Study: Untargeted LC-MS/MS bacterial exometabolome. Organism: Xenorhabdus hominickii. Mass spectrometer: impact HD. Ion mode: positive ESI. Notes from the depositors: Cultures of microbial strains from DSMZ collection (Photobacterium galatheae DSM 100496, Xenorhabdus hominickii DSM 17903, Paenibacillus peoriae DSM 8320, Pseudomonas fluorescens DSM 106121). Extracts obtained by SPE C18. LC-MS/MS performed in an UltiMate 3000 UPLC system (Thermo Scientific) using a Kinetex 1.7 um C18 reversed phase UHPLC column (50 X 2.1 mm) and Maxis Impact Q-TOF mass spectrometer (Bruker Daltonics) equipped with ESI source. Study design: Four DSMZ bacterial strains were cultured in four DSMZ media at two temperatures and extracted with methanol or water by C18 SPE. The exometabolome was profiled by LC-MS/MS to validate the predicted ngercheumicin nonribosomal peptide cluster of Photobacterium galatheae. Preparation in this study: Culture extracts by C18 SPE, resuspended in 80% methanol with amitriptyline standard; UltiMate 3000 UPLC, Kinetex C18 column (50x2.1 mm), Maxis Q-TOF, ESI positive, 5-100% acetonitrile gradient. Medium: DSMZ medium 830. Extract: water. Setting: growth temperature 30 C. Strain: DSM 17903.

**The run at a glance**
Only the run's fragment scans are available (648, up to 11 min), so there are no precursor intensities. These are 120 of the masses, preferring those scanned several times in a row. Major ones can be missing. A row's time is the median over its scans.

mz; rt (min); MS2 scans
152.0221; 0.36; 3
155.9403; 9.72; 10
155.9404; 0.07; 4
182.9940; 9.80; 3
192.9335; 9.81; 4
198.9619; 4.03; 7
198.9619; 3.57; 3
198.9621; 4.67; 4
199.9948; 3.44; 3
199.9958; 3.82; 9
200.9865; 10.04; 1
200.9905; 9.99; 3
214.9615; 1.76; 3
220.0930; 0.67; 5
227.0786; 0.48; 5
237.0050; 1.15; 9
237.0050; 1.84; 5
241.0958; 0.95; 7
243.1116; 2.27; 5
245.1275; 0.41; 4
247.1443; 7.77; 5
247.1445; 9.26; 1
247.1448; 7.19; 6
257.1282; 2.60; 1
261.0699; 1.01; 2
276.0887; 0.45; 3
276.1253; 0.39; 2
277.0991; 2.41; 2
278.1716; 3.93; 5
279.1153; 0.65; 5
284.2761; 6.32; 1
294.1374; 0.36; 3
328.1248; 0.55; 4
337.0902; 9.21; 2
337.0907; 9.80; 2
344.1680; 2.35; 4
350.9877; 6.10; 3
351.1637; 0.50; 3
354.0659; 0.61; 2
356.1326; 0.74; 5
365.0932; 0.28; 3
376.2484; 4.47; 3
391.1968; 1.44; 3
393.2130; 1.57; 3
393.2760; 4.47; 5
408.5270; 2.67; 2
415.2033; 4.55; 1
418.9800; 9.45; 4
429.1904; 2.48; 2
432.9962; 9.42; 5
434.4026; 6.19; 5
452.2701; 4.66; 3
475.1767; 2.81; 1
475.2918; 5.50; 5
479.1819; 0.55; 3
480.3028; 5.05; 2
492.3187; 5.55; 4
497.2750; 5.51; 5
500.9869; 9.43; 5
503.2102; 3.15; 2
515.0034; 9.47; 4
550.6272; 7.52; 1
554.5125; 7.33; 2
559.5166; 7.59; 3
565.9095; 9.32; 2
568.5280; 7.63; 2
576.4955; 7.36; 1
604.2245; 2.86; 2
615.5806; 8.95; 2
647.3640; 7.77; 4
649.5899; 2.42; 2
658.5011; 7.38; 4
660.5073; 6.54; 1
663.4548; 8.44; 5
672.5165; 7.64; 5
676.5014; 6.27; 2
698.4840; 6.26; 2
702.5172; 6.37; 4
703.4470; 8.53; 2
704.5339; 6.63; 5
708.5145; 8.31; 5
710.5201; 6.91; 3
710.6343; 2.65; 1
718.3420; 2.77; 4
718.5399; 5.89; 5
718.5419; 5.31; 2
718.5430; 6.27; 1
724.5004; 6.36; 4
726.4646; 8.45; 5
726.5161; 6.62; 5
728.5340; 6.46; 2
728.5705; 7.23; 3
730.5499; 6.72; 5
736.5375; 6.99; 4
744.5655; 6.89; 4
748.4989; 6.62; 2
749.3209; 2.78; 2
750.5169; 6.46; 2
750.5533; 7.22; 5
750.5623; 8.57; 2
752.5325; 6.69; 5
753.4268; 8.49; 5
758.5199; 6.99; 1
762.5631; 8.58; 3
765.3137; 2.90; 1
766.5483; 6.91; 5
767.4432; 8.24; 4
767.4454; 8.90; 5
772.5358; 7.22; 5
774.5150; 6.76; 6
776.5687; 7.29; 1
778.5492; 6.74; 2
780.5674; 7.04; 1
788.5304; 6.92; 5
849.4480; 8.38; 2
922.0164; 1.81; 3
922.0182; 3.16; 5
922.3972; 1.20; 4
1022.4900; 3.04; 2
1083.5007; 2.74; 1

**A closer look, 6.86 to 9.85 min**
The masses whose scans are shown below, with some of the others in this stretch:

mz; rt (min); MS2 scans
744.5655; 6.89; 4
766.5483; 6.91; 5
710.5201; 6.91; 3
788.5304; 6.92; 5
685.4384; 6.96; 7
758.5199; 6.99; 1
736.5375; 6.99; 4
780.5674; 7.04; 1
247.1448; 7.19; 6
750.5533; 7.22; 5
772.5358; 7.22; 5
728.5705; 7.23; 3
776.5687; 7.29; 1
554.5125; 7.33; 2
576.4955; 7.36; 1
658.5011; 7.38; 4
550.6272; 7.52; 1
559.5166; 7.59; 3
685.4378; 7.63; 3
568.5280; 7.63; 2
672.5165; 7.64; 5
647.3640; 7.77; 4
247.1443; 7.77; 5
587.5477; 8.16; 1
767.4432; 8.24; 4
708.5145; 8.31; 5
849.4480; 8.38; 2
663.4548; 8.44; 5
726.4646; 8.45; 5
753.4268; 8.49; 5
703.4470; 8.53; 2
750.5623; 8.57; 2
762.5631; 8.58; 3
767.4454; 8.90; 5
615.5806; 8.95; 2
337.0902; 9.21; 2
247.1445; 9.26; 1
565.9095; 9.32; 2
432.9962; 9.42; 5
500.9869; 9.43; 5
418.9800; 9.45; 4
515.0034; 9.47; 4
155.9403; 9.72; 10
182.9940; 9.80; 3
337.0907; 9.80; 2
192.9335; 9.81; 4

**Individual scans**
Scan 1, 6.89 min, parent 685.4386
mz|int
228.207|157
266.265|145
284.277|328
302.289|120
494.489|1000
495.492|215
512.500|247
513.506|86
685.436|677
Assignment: Ion formula probably C42H63NaO4P+. This ion alone may not settle the call.

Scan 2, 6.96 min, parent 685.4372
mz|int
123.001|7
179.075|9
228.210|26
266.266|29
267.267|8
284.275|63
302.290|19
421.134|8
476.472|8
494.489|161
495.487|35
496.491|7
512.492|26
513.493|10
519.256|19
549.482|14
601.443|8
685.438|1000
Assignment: Ion formula probably C42H63NaO4P+. This ion alone may not settle the call.

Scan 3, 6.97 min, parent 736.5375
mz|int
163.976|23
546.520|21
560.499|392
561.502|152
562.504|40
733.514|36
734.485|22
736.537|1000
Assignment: Ion formula probably C40H75NNaO9+. This ion alone may not settle the call. Estimated probability 0.76.
Peak formulas, by exact mass:
  736.537: C40H75NNaO9+ precursor
  560.499: C34H67NNaO3+

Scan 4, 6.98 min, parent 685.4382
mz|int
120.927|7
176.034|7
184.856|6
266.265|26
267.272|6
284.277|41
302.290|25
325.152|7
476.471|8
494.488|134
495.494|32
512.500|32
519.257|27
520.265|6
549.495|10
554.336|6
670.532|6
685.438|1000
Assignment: Ion formula probably C42H63NaO4P+. This ion alone may not settle the call.

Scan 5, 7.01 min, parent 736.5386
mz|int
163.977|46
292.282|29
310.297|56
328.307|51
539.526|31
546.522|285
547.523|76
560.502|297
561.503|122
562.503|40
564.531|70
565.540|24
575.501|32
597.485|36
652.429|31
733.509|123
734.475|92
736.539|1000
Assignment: Ion formula probably C40H75NNaO9+. This ion alone may not settle the call. Estimated probability 0.74.
Peak formulas, by exact mass:
  736.539: C40H75NNaO9+ precursor
  560.502: C34H67NNaO3+

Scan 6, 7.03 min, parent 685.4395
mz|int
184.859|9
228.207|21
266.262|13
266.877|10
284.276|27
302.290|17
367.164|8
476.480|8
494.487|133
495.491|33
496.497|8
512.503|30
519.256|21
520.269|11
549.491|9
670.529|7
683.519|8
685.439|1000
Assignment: Ion formula probably C42H63NaO4P+. This ion alone may not settle the call.

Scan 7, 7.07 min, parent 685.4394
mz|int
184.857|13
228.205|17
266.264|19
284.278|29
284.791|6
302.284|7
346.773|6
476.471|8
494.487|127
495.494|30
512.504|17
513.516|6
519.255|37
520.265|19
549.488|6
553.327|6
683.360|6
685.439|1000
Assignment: Ion formula probably C42H63NaO4P+. This ion alone may not settle the call.

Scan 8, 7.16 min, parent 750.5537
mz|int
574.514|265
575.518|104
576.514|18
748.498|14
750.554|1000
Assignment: Ranked ion formulas (unconfirmed): C43H76NO9+ 0.22.

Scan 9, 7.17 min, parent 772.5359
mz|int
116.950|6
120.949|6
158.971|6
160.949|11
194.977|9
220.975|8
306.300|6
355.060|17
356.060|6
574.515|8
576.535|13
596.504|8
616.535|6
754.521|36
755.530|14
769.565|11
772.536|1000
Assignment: Neutral losses: H2O to 754.521, C6H8O6 to 596.504.

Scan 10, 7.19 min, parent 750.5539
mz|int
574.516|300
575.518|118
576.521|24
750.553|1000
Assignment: Neutral losses: C6H8O6 to 574.516. Ranked ion formulas (unconfirmed): C43H76NO9+ 0.22.

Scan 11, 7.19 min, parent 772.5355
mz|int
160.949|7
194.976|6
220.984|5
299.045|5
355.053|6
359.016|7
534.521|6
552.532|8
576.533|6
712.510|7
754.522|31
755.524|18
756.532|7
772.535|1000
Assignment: Ion formula probably C43H75NNaO9+. Estimated probability 0.68.
Peak formulas, by exact mass:
  772.535: C43H75NNaO9+ precursor
  754.522: C43H73NNaO8+ loss of H2O
  712.510: C41H71NNaO7+ loss of C2H4O2
  552.532: C35H70NO3+

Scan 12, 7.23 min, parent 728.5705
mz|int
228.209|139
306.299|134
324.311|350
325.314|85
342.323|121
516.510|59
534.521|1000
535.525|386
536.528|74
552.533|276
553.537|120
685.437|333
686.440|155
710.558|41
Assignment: Ion formula probably C41H78NO9+. Estimated probability 0.69. Likely class: Sphingolipids.
Peak formulas, by exact mass:
  710.558: C41H76NO8+ loss of H2O
  552.533: C35H70NO3+
  534.521: C35H68NO2+
  516.510: C35H66NO+

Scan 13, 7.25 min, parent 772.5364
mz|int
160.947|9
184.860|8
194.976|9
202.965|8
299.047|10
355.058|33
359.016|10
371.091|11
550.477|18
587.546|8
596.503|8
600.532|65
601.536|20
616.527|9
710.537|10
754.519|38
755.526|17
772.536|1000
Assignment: Neutral losses: H2O to 754.519, C6H8O6 to 596.503.

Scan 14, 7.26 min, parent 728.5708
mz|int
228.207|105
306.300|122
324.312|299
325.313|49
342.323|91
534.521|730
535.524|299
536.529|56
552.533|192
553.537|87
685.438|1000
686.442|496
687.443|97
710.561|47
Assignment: Ion formula probably C41H78NO9+. Some main peaks are unassigned, so the spectrum may be mixed.

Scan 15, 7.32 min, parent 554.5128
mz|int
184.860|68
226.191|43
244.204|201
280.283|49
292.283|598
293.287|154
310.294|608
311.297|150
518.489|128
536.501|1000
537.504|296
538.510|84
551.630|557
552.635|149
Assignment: Neutral losses: H2O to 536.501, 2 H2O to 518.489.

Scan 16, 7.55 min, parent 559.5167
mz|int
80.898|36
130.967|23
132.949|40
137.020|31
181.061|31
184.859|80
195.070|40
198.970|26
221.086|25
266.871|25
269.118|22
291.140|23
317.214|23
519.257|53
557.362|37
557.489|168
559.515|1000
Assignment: Reads as inorganic or metal-containing ion. This scan alone may not settle the call. Estimated probability 0.78.

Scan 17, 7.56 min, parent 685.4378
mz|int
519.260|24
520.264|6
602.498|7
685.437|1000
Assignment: Likely formula C42H63O4P ([M+Na]+, ion C42H63NaO4P+). This ion alone may not settle the call. Estimated probability 0.76.
Peak formulas, by exact mass:
  685.437: C42H63NaO4P+ precursor
  519.260: C30H41NaO4P+

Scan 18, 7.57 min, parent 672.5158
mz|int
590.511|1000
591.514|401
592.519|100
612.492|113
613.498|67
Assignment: Reads as inorganic or metal-containing ion. Estimated probability 0.80.

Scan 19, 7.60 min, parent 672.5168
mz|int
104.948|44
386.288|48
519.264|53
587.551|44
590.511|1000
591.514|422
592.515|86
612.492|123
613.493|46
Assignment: Reads as inorganic or metal-containing ion. Estimated probability 0.80.

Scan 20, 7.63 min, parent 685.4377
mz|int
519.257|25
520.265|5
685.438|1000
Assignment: Ion formula probably C42H63NaO4P+. This ion alone may not settle the call.

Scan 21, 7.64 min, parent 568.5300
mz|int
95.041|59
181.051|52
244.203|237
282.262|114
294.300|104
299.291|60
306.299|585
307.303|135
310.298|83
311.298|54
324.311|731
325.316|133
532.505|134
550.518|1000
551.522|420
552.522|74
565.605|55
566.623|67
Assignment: Neutral losses: H2O to 550.518, 2 H2O to 532.505.

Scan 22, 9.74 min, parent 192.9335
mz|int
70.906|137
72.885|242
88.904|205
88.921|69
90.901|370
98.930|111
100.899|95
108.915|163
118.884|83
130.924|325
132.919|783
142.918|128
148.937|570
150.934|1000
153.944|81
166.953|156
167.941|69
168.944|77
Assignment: Reads as inorganic or metal-containing ion. Estimated probability 0.80.

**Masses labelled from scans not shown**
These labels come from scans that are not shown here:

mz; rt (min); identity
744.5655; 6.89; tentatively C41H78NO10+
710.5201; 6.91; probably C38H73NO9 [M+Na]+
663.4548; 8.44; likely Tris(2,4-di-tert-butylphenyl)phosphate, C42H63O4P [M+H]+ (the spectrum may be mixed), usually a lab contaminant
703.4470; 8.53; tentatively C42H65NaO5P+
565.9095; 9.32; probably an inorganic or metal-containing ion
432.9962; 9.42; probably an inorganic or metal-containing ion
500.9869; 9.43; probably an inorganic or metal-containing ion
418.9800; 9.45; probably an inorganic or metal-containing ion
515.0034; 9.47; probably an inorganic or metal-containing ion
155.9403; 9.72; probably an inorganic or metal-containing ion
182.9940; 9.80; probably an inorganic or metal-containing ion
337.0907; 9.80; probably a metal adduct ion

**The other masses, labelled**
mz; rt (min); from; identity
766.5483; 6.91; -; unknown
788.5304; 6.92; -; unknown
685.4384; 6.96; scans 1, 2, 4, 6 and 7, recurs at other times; tentatively C42H63NaO4P+ (perhaps background, or a peak's tail)
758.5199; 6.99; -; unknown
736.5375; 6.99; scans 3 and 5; tentatively C40H75NNaO9+
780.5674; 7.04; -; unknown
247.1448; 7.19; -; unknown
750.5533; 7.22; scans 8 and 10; unknown
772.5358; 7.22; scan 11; tentatively C43H75NNaO9+
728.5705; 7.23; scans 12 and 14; tentatively C41H78NO9+
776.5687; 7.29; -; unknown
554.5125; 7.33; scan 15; unknown
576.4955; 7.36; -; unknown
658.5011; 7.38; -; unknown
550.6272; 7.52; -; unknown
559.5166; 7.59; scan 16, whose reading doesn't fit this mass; unknown
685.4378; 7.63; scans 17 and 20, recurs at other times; probably C42H63O4P [M+Na]+ (perhaps background, or a peak's tail)
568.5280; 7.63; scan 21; unknown
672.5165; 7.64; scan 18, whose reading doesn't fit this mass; unknown
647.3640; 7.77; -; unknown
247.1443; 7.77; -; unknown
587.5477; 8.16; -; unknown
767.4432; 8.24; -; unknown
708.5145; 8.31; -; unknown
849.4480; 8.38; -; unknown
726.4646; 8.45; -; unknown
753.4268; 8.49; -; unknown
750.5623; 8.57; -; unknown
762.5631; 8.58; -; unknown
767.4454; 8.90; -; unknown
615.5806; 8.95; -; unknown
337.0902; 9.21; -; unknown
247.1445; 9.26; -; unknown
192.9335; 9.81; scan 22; probably an inorganic or metal-containing ion